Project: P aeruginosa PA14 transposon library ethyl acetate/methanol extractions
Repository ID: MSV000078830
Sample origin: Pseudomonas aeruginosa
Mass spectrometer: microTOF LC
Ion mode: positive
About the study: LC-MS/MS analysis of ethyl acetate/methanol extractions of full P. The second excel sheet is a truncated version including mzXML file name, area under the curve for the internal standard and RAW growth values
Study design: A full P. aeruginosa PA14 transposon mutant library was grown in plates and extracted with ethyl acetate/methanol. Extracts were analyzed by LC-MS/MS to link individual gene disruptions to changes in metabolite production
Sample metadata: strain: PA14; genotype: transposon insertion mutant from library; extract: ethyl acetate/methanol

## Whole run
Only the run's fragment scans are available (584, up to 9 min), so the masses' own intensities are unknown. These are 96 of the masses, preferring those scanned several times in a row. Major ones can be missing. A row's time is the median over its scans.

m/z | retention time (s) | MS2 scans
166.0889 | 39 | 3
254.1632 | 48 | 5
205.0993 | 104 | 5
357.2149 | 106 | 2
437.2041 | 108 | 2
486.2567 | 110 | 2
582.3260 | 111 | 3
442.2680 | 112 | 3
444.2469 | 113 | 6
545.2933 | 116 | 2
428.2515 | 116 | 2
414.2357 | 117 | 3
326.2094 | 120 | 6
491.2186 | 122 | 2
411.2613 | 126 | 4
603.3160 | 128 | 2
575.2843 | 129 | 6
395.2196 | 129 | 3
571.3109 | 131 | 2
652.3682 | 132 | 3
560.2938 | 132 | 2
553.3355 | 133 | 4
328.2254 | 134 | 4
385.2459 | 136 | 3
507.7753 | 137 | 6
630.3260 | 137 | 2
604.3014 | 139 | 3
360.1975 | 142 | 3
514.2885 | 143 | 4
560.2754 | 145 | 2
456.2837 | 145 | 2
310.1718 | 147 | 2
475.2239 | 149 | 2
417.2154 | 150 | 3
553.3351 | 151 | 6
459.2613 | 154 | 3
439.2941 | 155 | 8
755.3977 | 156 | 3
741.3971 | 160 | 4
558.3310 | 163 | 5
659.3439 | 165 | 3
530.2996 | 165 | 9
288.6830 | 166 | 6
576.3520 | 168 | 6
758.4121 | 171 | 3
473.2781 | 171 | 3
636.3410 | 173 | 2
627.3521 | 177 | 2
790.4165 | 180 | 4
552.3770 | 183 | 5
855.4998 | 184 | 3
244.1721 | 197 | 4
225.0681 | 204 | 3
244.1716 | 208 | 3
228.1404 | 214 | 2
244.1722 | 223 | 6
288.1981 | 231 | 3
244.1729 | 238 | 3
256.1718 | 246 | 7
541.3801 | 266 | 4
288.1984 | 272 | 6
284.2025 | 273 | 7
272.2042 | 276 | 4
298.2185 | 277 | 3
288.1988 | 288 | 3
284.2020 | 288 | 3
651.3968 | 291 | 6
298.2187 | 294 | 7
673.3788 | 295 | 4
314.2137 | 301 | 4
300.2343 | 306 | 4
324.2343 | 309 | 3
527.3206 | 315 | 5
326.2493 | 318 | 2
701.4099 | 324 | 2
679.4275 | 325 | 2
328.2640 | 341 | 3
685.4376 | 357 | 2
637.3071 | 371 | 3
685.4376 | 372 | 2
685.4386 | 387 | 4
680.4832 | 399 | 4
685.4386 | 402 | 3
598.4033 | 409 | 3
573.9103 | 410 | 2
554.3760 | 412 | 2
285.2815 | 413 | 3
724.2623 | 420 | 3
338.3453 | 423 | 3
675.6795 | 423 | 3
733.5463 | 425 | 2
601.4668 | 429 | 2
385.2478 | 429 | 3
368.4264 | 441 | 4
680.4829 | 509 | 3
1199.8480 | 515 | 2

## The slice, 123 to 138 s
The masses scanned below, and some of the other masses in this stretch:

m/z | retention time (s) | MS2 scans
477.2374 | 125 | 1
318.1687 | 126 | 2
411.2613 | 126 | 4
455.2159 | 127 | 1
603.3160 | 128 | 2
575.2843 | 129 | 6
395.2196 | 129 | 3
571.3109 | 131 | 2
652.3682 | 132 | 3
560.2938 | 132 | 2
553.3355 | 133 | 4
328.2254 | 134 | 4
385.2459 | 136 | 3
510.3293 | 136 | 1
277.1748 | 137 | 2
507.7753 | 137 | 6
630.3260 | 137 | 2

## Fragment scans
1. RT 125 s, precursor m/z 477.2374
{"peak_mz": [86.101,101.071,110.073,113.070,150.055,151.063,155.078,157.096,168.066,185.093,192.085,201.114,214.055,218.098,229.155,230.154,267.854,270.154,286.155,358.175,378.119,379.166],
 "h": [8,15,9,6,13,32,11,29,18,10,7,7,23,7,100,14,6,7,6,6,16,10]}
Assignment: C20H37N4O7S+; most likely C20H36N4O7S as [M+H]+. No structure assigned. A better scan would help confirm this.
Candidates for C20H36N4O7S [M+H]+, with the chance of each: CCC(C)C(NC(=O)C1CCCN1C(=O)C(CCS(C)=O)NC(=O)C(N)C(C)O)C(=O)O (in silico) (7%) | CC(C)CC(NC(=O)C1CCCN1C(=O)C(CCS(C)=O)NC(=O)C(N)C(C)O)C(=O)O (in silico) (3%) | other (90%)
Peak assignments: m/z 230.154 C15H20NO+ | m/z 229.155 C11H21N2O3+ | m/z 185.093 C8H13N2O3+ | m/z 168.066 C8H10NO3+ | m/z 157.096 C7H13N2O2+ | m/z 150.055 C8H8NO2+ | m/z 113.070 C5H9N2O+ | m/z 101.071 C4H9N2O+

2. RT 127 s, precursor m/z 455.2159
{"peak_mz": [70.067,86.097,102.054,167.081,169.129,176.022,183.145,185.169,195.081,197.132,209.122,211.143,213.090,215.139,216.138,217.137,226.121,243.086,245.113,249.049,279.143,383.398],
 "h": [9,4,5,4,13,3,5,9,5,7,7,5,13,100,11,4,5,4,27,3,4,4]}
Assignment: C20H31N4O8+; most likely C20H30N4O8 as [M+H]+. No structure assigned. A better scan would help confirm this.
Candidates for C20H30N4O8 [M+H]+, with the chance of each: CC(C)C(NC(=O)C1CCCN1C(=O)C(CCC(=O)O)NC(=O)C1CCC(=O)N1)C(=O)O (in silico) (13%) | other (87%)
Peak assignments: m/z 245.113 C10H17N2O5+ | m/z 226.121 C15H16NO+ | m/z 216.138 C14H18NO+ | m/z 215.139 C10H19N2O3+ | m/z 211.143 C11H19N2O2+ | m/z 209.122 C6H17N4O4+ | m/z 197.132 C15H17+ | m/z 195.081 C14H11O+ | m/z 167.081 C8H11N2O2+ | m/z 102.054 C4H8NO2+

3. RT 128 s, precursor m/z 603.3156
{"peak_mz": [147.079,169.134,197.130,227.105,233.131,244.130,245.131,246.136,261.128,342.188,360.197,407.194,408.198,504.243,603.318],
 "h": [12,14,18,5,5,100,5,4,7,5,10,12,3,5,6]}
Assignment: [M+H]+ of C29H42N6O8; probably CC(C)C(N)C(=O)N1CCCC1C(=O)NC(Cc1ccc(O)cc1)C(=O)N1CCCC1C(=O)NC(CCC(N)=O)C(=O)O or a near isomer.
Peak assignments: m/z 603.318 C29H43N6O8+ (precursor) | m/z 504.243 C24H34N5O7+ loss of C5H9NO | m/z 244.130 C10H18N3O4+ | m/z 169.134 C9H17N2O+

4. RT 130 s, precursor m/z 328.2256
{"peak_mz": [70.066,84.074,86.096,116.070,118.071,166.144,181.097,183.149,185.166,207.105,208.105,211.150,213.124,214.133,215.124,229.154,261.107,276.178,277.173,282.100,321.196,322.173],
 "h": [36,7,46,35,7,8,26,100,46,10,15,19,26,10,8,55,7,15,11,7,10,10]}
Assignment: Ion formula probably C16H30N3O4+.
Candidates for C16H29N3O4 [M+H]+, with the chance of each: CCC(C)C(NC(=O)C1CCCN1C(=O)C(N)C(C)C)C(=O)O (21%) | Val-Ile-Pro, CCC(C)C(NC(=O)C(N)C(C)C)C(=O)N1CCCC1C(=O)O (6%) | Ile-Val-Pro, CCC(C)C(N)C(=O)NC(C(=O)N1CCCC1C(=O)O)C(C)C (5%) | Val-Leu-Pro, CC(C)CC(NC(=O)C(N)C(C)C)C(=O)N1CCCC1C(=O)O (4%) | Pro-Ile-Val, CCC(C)C(NC(=O)C1CCCN1)C(=O)NC(C(=O)O)C(C)C (4%) | other (60%)
Peak assignments: m/z 229.154 C11H21N2O3+ loss of C5H9NO | m/z 214.133 C13H16N3+ | m/z 213.124 C10H17N2O3+ | m/z 185.166 C10H21N2O+ | m/z 183.149 C10H19N2O+ | m/z 181.097 C9H13N2O2+ | m/z 116.070 C5H10NO2+ | m/z 86.096 C5H12N+ | m/z 70.066 C4H8N+

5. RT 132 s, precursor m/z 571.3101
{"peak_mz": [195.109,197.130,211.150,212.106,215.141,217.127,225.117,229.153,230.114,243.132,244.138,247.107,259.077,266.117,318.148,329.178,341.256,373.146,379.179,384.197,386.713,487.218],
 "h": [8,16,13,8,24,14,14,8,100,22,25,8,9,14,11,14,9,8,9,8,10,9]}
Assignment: C25H43N6O9+; most likely C25H42N6O9 as [M+H]+. No structure assigned. Class: Polypeptides. A better scan would help confirm this.
Candidates for C25H42N6O9 [M+H]+, with the chance of each: CCC(C)C(NC(=O)C(N)CCC(=O)O)C(=O)NC(C(=O)N1CCCC1C(=O)NC(CC(N)=O)C(=O)O)C(C)C (44%) | other (56%)
Peak assignments: m/z 487.218 C19H31N6O9+ loss of C6H12 | m/z 266.117 C17H16NO2+ | m/z 247.107 C13H15N2O3+ | m/z 244.138 C9H18N5O3+ | m/z 230.114 C9H16N3O4+ | m/z 229.153 C11H21N2O3+ | m/z 225.117 C6H17N4O5+ | m/z 212.106 C14H14NO+ | m/z 197.130 C10H17N2O2+ | m/z 195.109 C5H15N4O4+

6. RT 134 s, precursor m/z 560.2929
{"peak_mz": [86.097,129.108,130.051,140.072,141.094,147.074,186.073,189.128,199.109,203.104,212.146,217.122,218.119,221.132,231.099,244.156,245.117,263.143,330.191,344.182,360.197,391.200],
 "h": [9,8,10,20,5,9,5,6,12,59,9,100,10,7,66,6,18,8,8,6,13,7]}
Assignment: C24H42N5O10+; most likely C24H41N5O10 as [M+H]+. No structure assigned. A better scan would help confirm this.
Candidates for C24H41N5O10 [M+H]+, with the chance of each: CCC(C)C(NC(=O)C(CCC(=O)O)NC(=O)C(N)C(C)O)C(=O)N1CCCC1C(=O)NC(C(=O)O)C(C)O (in silico) (11%) | CC(C)CC(NC(=O)C(CCC(=O)O)NC(=O)C(N)C(C)O)C(=O)N1CCCC1C(=O)NC(C(=O)O)C(C)O (in silico) (7%) | other (82%)
Peak assignments: m/z 360.197 C12H30N3O9+ | m/z 344.182 C15H26N3O6+ | m/z 330.191 C16H28NO6+ | m/z 263.143 C19H19O+ | m/z 245.117 C15H17O3+ | m/z 221.132 C17H17+ | m/z 218.119 C13H16NO2+ | m/z 217.122 C14H17O2+ | m/z 199.109 C9H15N2O3+ | m/z 189.128 C13H17O+ | m/z 186.073 C3H12N3O6+ | m/z 140.072 C7H10NO2+ | m/z 130.051 C5H8NO3+ | m/z 86.097 C5H12N+

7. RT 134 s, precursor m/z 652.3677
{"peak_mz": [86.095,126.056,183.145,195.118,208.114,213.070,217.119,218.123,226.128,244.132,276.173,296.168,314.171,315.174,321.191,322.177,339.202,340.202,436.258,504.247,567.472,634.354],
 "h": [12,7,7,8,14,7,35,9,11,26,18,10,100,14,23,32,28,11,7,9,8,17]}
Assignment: C30H50N7O9+; most likely C30H49N7O9 as [M+H]+. No structure assigned. A better scan would help confirm this.
Candidates for C30H49N7O9 [M+H]+, with the chance of each: CC(C)CC(NC(=O)C1CCCN1C(=O)C(N)CCC(N)=O)C(=O)N1CCCC1C(=O)N1CCCC1C(=O)NC(C(=O)O)C(C)O (in silico) (11%) | other (89%)
Peak assignments: m/z 634.354 C30H48N7O8+ loss of H2O | m/z 126.056 C6H8NO2+ | m/z 86.095 C5H12N+

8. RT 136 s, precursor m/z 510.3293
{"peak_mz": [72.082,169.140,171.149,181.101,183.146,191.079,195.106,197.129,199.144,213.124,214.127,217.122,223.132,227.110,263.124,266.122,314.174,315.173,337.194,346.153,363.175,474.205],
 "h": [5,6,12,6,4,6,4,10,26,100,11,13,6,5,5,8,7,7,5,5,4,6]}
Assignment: [M+H]+ of C25H43N5O6; a weak lead is CC(C)C(N)C(=O)NC(C(=O)NC(C(=O)N1CCCC1C(=O)N1CCCC1C(=O)O)C(C)C)C(C)C or something close to it. A better scan would help confirm this.
Peak assignments: m/z 314.174 C14H24N3O5+ | m/z 263.124 C10H19N2O6+ | m/z 223.132 C13H19O3+ | m/z 217.122 C14H17O2+ | m/z 213.124 C10H17N2O3+ | m/z 199.144 C10H19N2O2+ | m/z 197.129 C10H17N2O2+ | m/z 181.101 C14H13+ | m/z 171.149 C9H19N2O+ | m/z 72.082 C4H10N+

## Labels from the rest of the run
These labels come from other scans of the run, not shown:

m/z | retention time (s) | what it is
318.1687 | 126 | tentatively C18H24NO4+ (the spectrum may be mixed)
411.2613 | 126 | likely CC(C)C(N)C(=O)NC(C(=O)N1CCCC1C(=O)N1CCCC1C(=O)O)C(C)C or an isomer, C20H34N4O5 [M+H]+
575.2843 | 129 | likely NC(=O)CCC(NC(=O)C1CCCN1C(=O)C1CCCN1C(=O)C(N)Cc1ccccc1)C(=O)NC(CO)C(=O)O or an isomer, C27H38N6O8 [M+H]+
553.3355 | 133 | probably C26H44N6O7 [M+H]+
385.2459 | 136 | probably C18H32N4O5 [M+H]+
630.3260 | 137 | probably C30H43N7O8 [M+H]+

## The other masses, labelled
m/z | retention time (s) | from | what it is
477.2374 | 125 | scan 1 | probably C20H36N4O7S [M+H]+
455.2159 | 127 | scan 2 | probably C20H30N4O8 [M+H]+
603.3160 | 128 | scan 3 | likely CC(C)C(N)C(=O)N1CCCC1C(=O)NC(Cc1ccc(O)cc1)C(=O)N1CCCC1C(=O)NC(CCC(N)=O)C(=O)O or an isomer, C29H42N6O8 [M+H]+
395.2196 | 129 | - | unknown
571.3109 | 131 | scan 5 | probably C25H42N6O9 [M+H]+
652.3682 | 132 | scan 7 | probably C30H49N7O9 [M+H]+
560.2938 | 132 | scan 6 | probably C24H41N5O10 [M+H]+
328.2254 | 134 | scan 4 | tentatively C16H30N3O4+
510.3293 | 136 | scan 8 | tentatively CC(C)C(N)C(=O)NC(C(=O)NC(C(=O)N1CCCC1C(=O)N1CCCC1C(=O)O)C(C)C)C(C)C or an isomer, C25H43N5O6 [M+H]+
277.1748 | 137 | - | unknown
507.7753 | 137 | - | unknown